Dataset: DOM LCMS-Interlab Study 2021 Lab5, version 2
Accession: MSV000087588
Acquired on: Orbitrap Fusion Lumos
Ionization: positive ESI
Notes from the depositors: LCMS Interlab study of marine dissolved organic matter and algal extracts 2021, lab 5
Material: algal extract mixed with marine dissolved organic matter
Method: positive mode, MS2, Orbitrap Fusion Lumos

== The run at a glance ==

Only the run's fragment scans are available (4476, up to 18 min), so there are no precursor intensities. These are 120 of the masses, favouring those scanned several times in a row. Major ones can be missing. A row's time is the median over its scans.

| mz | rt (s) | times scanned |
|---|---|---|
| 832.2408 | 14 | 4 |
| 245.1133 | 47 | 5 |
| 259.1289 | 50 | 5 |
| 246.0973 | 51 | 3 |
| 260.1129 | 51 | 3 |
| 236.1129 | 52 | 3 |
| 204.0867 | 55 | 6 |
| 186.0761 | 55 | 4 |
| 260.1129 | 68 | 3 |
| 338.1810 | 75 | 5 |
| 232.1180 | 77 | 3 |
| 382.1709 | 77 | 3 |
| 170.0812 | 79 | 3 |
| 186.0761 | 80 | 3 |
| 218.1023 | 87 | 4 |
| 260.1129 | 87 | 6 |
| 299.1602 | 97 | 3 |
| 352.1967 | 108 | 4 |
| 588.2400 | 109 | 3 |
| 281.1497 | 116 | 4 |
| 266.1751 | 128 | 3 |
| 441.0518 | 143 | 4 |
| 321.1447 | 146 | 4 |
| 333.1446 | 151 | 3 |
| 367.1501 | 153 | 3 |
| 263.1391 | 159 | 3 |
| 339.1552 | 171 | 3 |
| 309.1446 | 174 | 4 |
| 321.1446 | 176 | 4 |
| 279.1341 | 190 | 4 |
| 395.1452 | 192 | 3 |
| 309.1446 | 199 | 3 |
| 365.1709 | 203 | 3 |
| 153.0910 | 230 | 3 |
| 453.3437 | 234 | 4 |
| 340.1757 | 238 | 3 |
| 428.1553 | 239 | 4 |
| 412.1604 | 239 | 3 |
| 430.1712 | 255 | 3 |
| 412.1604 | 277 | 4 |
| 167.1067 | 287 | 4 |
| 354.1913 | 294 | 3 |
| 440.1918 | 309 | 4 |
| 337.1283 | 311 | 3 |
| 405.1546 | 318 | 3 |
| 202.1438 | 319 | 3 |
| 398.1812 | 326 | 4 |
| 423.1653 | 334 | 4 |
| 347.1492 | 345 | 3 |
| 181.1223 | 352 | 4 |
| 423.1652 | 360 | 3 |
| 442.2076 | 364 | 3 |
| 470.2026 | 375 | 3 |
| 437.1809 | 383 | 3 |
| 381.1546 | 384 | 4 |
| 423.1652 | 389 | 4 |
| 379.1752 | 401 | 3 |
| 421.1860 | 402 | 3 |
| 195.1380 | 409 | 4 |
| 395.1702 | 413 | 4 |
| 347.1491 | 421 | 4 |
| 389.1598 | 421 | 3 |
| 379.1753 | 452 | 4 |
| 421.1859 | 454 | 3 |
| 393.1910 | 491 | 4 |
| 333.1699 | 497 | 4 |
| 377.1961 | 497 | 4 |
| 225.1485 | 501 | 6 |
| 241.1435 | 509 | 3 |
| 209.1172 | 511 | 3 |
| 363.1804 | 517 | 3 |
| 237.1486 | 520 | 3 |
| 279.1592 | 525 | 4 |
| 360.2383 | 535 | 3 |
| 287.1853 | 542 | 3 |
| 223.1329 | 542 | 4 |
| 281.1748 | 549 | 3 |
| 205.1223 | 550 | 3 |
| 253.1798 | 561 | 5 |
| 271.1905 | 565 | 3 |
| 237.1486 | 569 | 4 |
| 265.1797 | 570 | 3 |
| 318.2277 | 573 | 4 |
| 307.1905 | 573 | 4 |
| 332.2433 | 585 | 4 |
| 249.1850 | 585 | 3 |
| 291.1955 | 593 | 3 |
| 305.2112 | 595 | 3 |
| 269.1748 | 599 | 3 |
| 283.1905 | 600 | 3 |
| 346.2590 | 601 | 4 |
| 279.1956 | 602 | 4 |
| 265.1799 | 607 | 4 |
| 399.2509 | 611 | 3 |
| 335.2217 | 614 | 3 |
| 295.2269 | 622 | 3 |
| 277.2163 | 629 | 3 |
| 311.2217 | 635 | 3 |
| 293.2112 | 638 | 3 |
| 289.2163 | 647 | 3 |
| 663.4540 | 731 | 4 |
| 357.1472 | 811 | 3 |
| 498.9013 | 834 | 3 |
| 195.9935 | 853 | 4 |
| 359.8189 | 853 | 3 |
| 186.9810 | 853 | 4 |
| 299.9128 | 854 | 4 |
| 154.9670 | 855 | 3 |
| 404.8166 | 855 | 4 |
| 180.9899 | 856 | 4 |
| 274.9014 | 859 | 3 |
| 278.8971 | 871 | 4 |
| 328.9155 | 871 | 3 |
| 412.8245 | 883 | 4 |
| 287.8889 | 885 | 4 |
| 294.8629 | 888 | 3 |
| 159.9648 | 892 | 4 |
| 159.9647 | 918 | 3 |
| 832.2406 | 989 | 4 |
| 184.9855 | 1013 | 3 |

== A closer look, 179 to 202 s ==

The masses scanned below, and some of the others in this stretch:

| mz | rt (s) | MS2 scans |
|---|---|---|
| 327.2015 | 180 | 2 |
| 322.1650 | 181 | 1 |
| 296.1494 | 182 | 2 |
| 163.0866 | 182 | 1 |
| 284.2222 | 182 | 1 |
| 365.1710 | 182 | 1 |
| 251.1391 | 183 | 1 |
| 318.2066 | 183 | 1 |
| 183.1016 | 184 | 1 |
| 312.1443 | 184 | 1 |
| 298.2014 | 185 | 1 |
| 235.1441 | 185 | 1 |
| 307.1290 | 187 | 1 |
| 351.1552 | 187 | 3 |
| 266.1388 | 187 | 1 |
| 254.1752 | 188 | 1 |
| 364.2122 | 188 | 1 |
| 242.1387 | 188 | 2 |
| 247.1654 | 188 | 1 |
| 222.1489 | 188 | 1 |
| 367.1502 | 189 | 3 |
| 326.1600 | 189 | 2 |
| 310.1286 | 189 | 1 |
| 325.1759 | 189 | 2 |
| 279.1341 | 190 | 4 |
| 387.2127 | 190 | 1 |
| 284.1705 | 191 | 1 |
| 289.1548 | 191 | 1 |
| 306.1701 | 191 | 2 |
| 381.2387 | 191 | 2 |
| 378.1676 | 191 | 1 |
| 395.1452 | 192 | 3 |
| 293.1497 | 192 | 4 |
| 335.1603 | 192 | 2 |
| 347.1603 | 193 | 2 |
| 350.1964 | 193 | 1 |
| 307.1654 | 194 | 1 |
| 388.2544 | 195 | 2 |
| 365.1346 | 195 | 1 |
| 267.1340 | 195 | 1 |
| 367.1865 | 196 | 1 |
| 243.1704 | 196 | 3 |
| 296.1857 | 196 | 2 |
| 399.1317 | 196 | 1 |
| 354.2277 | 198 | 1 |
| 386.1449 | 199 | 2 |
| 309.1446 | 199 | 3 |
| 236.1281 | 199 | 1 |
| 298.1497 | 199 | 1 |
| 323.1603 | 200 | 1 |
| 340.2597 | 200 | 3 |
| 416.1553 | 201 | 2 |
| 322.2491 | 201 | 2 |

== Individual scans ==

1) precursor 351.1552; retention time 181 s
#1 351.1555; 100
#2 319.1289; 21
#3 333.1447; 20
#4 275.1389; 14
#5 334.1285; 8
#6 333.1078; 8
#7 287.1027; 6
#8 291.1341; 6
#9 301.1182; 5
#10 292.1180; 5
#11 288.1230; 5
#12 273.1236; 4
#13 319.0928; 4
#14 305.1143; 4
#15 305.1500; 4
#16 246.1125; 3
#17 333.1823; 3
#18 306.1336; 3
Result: The ion is C17H23N2O6+. Estimated probability 1.00.
Peaks:
  246.1125 C14H16NO3+
  273.1236 C15H17N2O3+ (loss of C2H6O3)
  275.1389 C15H19N2O3+ (loss of C2H4O3)
  287.1027 C15H15N2O4+
  288.1230 C16H18NO4+ (loss of CH5NO2)
  291.1341 C15H19N2O4+ (loss of C2H4O2)
  292.1180 C15H18NO5+ (loss of C2H5NO)
  301.1182 C16H17N2O4+
  305.1500 C16H21N2O4+ (loss of CH2O2)
  306.1336 C16H20NO5+ (loss of CH3NO)
  319.1289 C16H19N2O5+ (loss of CH4O)
  333.1447 C17H21N2O5+ (loss of H2O)
  334.1285 C17H20NO6+ (loss of NH3)
  351.1555 C17H23N2O6+ precursor

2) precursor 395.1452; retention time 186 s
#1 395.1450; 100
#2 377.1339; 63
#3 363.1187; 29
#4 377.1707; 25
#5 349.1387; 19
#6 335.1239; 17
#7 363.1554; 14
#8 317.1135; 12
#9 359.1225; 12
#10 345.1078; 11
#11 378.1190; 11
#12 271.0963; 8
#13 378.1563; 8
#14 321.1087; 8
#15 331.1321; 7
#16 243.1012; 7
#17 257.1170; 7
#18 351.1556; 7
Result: Likely formula C18H22N2O8 ([M+H]+, ion C18H23N2O8+). Estimated probability 0.83.
Peaks:
  243.1012 C15H15O3+
  257.1170 C16H17O3+
  271.0963 C16H15O4+
  317.1135 C16H17N2O5+ (loss of C2H6O3)
  335.1239 C16H19N2O6+ (loss of C2H4O2)
  345.1078 C17H17N2O6+
  349.1387 C17H21N2O6+ (loss of CH2O2)
  359.1225 C18H19N2O6+ (loss of 2 H2O)
  363.1187 C17H19N2O7+ (loss of CH4O)
  377.1339 C18H21N2O7+ (loss of H2O)
  395.1450 C18H23N2O8+ precursor

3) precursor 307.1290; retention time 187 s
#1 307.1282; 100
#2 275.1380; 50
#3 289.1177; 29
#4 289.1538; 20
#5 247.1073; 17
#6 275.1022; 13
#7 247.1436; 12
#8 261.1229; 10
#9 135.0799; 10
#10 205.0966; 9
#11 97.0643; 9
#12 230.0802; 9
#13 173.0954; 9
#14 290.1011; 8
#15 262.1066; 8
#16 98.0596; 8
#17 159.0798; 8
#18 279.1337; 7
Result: The ion is C15H19N2O5+. Estimated probability 0.99.
Peaks:
  97.0643 C6H9O+
  98.0596 C5H8NO+
  135.0799 C9H11O+
  159.0798 C11H11O+
  173.0954 C12H13O+
  205.0966 C11H13N2O2+
  230.0802 C13H12NO3+ (loss of C2H7NO2)
  247.1073 C13H15N2O3+ (loss of C2H4O2)
  261.1229 C14H17N2O3+ (loss of CH2O2)
  262.1066 C14H16NO4+ (loss of CH3NO)
  275.1022 C14H15N2O4+ (loss of CH4O)
  279.1337 C14H19N2O4+ (loss of CO)
  289.1177 C15H17N2O4+ (loss of H2O)
  290.1011 C15H16NO5+ (loss of NH3)
  307.1282 C15H19N2O5+ precursor

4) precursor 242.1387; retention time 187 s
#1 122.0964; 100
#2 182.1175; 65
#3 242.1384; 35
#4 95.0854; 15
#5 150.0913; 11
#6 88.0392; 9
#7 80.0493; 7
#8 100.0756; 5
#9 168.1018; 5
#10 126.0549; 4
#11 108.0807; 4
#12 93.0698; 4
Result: The ion is C12H20NO4+. Estimated probability 1.00. Class: Carboxylic acids and derivatives.
Peaks:
  80.0493 C5H6N+
  88.0392 C3H6NO2+
  95.0854 C7H11+
  100.0756 C5H10NO+
  122.0964 C8H12N+
  126.0549 C6H8NO2+
  150.0913 C9H12NO+ (loss of C3H8O3)
  168.1018 C9H14NO2+ (loss of C3H6O2)
  182.1175 C10H16NO2+ (loss of C2H4O2)
  242.1384 C12H20NO4+ precursor

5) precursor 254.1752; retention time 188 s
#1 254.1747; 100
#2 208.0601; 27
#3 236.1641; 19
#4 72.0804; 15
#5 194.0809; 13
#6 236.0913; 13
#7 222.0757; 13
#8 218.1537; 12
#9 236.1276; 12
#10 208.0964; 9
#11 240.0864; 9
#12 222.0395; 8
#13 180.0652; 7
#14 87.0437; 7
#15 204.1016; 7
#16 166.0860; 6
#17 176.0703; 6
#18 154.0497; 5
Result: The ion is C14H24NO3+. A better scan would help confirm this.

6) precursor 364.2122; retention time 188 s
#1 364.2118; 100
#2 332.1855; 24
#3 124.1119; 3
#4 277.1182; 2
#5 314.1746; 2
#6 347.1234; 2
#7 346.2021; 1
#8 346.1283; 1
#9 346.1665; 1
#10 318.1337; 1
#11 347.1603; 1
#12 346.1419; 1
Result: Likely formula C20H29NO5 ([M+H]+, ion C20H30NO5+). Estimated probability 0.82.
Peaks:
  124.1119 C8H14N+
  314.1746 C19H24NO3+
  332.1855 C19H26NO4+ (loss of CH4O)
  364.2118 C20H30NO5+ precursor

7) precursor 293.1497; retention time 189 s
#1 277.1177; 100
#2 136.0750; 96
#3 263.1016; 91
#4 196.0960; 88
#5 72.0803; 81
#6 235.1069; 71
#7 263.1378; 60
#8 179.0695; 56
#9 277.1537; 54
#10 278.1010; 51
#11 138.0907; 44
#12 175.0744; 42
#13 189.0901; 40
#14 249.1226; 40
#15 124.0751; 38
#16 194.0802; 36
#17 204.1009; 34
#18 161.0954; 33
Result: Reads as calcium adduct ion (CaC9H25N4O4+). Estimated probability 0.58.

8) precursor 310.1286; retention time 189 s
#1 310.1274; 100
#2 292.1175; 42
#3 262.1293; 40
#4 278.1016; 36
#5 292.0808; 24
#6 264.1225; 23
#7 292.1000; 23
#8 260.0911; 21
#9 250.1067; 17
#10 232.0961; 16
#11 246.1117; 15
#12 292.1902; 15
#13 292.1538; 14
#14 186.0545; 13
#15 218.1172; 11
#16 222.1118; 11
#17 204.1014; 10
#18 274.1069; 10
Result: Likely formula C15H19NO6 ([M+H]+, ion C15H20NO6+). Estimated probability 0.83.
Peaks:
  204.1014 C12H14NO2+
  218.1172 C13H16NO2+ (loss of C2H4O4)
  222.1118 C12H16NO3+ (loss of C3H4O3)
  232.0961 C13H14NO3+ (loss of C2H6O3)
  246.1117 C14H16NO3+ (loss of CH2O2 + H2O)
  250.1067 C13H16NO4+ (loss of C2H4O2)
  260.0911 C14H14NO4+
  264.1225 C14H18NO4+ (loss of CH2O2)
  274.1069 C15H16NO4+ (loss of 2 H2O)
  278.1016 C14H16NO5+ (loss of CH4O)
  292.1175 C15H18NO5+ (loss of H2O)
  310.1274 C15H20NO6+ precursor

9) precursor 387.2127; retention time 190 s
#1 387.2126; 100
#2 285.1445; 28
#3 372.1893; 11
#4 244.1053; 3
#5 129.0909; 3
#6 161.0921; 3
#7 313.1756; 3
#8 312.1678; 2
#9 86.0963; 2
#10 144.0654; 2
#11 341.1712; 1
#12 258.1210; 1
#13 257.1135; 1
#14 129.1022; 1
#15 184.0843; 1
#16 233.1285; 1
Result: Candidate ion formulas, none certain: C18H31N2O7+, score 0.63. If right, neutral C18H30N2O7, [M+H]+. If C18H31N2O7+: assigned ions: 313.1756 C15H25N2O5+, 285.1445 C13H21N2O5+, 257.1135 C11H17N2O5+, 161.0921 C6H13N2O3+, 144.0654 C6H10NO3+, 129.0909 C7H13O2+, 86.0963 C5H12N+.

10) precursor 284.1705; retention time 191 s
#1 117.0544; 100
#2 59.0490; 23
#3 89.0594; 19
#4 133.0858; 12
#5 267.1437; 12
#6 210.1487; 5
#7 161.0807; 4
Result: [M+NH4]+ of C11H22O7; best candidate, uncertain: COC(=O)COCCOCCOCCOCCO. Estimated probability 0.68. Class: Carboxylic acids and derivatives.
Chance of each structure for C11H22O7 [M+NH4]+:
  COC(=O)COCCOCCOCCOCCO, p=0.68
  other, p=0.32
Peaks:
  59.0490 C3H7O+
  89.0594 C4H9O2+
  117.0544 C5H9O3+
  133.0858 C6H13O3+
  267.1437 C11H23O7+ (loss of NH3)

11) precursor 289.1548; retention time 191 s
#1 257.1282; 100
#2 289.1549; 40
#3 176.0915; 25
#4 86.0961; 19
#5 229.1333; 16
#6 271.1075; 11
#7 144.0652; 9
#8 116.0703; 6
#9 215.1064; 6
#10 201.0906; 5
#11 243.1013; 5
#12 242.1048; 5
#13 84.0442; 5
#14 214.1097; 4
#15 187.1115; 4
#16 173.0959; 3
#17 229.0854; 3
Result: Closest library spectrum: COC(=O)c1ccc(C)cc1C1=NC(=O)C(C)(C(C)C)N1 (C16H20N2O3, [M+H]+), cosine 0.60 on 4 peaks; too weak to name it. Candidate ion formulas, none certain: C16H21N2O3+, score 0.55. If right, neutral C16H20N2O3, [M+H]+. If C16H21N2O3+: assigned ions: 257.1282 C15H17N2O2+, 243.1013 C15H15O3+, 229.1333 C14H17N2O+, 215.1064 C14H15O2+, 201.0906 C13H13O2+, 144.0652 C6H10NO3+, 116.0703 C5H10NO2+, 86.0961 C5H12N+, 84.0442 C4H6NO+. Precursor loses CH4O to 257.1282, C2H4O2 to 229.1333.

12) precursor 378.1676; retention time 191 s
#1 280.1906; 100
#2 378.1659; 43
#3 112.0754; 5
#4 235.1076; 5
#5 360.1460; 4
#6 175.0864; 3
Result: Candidate ion formulas, none certain: C16H29NO7P+, score 0.13. Precursor loses H3PO4 to 280.1906. By mass alone: 112.0754 C6H10NO+.

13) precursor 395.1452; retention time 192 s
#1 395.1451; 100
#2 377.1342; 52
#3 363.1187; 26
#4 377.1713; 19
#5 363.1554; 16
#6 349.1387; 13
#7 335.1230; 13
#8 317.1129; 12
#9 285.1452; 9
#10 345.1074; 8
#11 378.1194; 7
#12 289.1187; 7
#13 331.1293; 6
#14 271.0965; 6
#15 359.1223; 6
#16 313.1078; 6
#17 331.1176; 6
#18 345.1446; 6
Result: Likely formula C18H22N2O8 ([M+H]+, ion C18H23N2O8+). Estimated probability 0.84.
Peaks:
  271.0965 C16H15O4+
  289.1187 C15H17N2O4+
  317.1129 C16H17N2O5+ (loss of C2H6O3)
  331.1293 C17H19N2O5+ (loss of CH2O2 + H2O)
  335.1230 C16H19N2O6+ (loss of C2H4O2)
  345.1074 C17H17N2O6+
  349.1387 C17H21N2O6+ (loss of CH2O2)
  359.1223 C18H19N2O6+ (loss of 2 H2O)
  363.1187 C17H19N2O7+ (loss of CH4O)
  377.1342 C18H21N2O7+ (loss of H2O)
  395.1451 C18H23N2O8+ precursor

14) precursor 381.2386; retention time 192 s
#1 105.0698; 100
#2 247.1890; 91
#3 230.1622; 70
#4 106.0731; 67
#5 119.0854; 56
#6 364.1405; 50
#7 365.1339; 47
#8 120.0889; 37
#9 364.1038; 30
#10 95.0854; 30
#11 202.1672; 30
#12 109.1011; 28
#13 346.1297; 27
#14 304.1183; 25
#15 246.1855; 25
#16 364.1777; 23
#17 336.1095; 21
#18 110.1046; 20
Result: Best ion formula, uncertain: C20H33N2O5+. This ion alone may not settle the call.

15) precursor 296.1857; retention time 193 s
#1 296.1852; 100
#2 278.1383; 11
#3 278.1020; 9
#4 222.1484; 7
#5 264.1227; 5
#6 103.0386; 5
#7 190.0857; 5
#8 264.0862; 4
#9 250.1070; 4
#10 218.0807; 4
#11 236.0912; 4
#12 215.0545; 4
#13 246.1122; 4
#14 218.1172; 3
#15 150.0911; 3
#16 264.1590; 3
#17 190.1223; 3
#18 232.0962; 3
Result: Precursor loses CH4O to 264.1590. By mass alone: 150.0911 C9H12NO+, 103.0386 C4H7O3+.

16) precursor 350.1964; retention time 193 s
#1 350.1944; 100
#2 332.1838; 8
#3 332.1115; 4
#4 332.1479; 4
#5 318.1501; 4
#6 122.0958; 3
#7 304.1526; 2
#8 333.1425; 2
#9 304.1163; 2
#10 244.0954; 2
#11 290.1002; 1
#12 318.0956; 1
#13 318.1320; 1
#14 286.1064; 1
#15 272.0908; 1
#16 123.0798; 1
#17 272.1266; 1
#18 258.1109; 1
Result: Best ion formula, uncertain: C19H28NO5+. A better scan would help confirm this.

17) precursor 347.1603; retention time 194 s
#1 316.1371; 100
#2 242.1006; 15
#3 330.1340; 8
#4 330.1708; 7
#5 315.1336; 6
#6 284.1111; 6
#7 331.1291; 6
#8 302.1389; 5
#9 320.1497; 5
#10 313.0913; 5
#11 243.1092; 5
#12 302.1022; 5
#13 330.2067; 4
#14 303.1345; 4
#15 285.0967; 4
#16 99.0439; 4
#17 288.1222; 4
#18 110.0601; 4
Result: The ion is C18H23N2O5+. A better scan would help confirm this. Much of the strong signal is not assigned to this ion.

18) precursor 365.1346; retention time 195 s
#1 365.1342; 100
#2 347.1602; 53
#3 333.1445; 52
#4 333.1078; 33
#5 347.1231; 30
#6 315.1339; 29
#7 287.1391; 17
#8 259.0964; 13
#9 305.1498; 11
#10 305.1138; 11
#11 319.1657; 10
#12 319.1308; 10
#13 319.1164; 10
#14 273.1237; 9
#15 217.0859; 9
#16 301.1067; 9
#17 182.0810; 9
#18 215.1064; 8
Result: Precursor loses H2O to 347.1231, CH4O to 333.1078, C2H4O2 to 305.1138.

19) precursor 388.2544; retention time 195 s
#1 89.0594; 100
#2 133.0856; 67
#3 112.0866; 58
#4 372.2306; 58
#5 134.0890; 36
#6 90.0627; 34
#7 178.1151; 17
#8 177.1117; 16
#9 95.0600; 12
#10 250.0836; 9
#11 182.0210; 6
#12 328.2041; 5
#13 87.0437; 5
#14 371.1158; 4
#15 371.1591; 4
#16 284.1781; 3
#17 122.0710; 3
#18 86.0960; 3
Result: [M+NH4]+ of C16H34O9, probably Octaethylene glycol, OCCOCCOCCOCCOCCOCCOCCOCCO. Much of the strong signal is not assigned to this ion.

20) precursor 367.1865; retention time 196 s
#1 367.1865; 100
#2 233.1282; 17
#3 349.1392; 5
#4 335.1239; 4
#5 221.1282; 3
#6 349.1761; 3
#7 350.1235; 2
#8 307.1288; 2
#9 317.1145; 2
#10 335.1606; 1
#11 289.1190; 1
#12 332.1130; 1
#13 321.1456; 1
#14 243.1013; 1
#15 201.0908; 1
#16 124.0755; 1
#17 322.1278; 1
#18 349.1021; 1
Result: Best ion formula, uncertain: C18H27N2O6+. This ion alone may not settle the call. Estimated probability 0.81.
Peaks:
  124.0755 C7H10NO+
  201.0908 C13H13O2+
  221.1282 C12H17N2O2+
  233.1282 C13H17N2O2+
  243.1013 C15H15O3+
  307.1288 C15H19N2O5+ (loss of C3H8O)
  322.1278 C16H20NO6+ (loss of C2H7N)
  335.1606 C17H23N2O5+ (loss of CH4O)
  349.1761 C18H25N2O5+ (loss of H2O)
  367.1865 C18H27N2O6+ precursor

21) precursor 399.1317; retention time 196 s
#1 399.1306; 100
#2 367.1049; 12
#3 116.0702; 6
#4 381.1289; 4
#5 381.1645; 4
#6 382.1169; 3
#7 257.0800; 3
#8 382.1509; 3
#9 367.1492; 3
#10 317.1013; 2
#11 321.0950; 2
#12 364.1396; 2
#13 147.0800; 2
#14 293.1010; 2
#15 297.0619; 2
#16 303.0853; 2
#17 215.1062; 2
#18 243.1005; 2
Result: Reads as metal adduct ion. Estimated probability 0.59.

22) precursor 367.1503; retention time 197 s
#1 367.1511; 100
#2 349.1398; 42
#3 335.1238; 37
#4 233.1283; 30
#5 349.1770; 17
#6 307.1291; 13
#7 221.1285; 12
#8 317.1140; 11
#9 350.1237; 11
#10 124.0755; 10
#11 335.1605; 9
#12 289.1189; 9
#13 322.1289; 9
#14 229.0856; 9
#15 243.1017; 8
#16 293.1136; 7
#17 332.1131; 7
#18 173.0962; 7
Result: Best ion formula, uncertain: C17H23N2O7+. A better scan would help confirm this. Estimated probability 0.86.
Peaks:
  124.0755 C7H10NO+
  173.0962 C12H13O+
  221.1285 C12H17N2O2+
  229.0856 C14H13O3+
  233.1283 C13H17N2O2+
  243.1017 C15H15O3+
  293.1136 C14H17N2O5+ (loss of C3H6O2)
  307.1291 C15H19N2O5+ (loss of C2H4O2)
  322.1289 C16H20NO6+ (loss of CH3NO)
  332.1131 C17H18NO6+ (loss of H2O + NH3)
  335.1238 C16H19N2O6+ (loss of CH4O)
  349.1398 C17H21N2O6+ (loss of H2O)
  350.1237 C17H20NO7+ (loss of NH3)
  367.1511 C17H23N2O7+ precursor

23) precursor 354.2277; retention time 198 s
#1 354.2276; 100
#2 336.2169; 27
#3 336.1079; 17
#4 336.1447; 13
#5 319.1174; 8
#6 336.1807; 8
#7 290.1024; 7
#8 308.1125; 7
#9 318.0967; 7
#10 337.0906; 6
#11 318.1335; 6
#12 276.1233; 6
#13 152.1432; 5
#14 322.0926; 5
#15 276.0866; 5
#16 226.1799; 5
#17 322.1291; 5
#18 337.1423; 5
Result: Best ion formula, uncertain: C19H32NO5+. This spectrum alone may not be enough to confirm it.

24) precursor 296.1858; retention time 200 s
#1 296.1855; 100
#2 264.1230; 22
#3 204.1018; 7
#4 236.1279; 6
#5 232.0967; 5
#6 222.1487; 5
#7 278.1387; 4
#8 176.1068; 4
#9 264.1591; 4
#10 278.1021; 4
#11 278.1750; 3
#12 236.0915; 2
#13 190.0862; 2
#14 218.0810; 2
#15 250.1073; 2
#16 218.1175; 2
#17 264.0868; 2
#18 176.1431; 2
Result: Precursor loses H2O to 278.1750, CH4O to 264.1591.

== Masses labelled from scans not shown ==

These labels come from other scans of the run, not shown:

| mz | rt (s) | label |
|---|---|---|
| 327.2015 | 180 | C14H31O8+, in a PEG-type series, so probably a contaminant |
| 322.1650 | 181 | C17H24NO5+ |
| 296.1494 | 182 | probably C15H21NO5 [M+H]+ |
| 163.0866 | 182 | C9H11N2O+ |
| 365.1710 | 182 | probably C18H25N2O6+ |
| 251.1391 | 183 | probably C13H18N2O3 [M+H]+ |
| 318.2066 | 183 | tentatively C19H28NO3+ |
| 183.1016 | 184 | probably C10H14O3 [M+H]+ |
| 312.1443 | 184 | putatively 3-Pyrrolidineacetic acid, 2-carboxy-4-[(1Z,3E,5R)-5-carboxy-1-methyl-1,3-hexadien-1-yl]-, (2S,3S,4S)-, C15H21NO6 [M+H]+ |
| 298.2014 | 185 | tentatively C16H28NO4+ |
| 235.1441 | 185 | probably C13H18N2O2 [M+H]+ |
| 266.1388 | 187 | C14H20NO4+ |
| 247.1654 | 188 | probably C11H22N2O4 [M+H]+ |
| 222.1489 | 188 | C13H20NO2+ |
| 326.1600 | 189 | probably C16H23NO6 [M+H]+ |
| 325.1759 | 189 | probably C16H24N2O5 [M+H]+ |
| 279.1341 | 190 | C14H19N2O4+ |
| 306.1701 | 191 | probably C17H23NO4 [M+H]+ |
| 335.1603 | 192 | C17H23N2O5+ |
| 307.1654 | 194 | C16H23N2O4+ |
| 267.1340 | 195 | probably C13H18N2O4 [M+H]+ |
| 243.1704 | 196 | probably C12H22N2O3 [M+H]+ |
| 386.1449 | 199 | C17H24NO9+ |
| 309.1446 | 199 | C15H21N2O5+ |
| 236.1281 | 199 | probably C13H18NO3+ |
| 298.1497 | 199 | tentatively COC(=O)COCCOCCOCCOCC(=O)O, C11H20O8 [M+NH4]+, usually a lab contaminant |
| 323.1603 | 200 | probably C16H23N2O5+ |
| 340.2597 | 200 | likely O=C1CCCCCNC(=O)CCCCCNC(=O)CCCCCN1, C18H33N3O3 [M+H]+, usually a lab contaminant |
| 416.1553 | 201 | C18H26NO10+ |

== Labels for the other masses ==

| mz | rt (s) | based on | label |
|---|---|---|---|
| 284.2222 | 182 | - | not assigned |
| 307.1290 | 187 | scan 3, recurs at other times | C15H19N2O5+ (perhaps background, or a peak's tail) |
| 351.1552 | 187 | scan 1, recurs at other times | C17H23N2O6+ (perhaps background, or a peak's tail) |
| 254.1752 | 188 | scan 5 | probably C14H24NO3+ |
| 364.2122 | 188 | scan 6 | probably C20H29NO5 [M+H]+ |
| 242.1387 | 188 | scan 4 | C12H20NO4+ |
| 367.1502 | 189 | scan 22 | tentatively C17H23N2O7+ |
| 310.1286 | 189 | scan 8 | probably C15H19NO6 [M+H]+ |
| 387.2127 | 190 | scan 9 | not assigned |
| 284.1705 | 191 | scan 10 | tentatively COC(=O)COCCOCCOCCOCCO, C11H22O7 [M+NH4]+, usually a lab contaminant |
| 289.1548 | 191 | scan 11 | not assigned |
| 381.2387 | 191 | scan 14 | tentatively C20H33N2O5+ |
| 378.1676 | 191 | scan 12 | not assigned |
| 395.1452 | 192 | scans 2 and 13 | probably C18H22N2O8 [M+H]+ |
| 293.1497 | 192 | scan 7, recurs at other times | probably a calcium adduct ion (perhaps background, or a peak's tail) |
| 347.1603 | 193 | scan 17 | probably C18H23N2O5+ (the spectrum may be mixed) |
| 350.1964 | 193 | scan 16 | tentatively C19H28NO5+ |
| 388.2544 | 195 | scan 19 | likely Octaethylene glycol, C16H34O9 [M+NH4]+ (the spectrum may be mixed), usually a lab contaminant |
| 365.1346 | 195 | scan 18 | not assigned |
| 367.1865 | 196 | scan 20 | tentatively C18H27N2O6+ |
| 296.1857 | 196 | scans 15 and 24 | not assigned |
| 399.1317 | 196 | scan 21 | probably a metal adduct ion |
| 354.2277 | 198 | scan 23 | tentatively C19H32NO5+ |
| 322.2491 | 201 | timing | probably [M+H-H2O]+ of the molecule that gives 340.2597 (likely O=C1CCCCCNC(=O)CCCCCNC(=O)CCCCCN1), usually a lab contaminant |

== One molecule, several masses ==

- At 200 s, 2 masses probably come from one molecule, likely O=C1CCCCCNC(=O)CCCCCNC(=O)CCCCCN1 (C18H33N3O3), usually a lab contaminant: 340.2597 [M+H]+ and 322.2491 [M+H-H2O]+.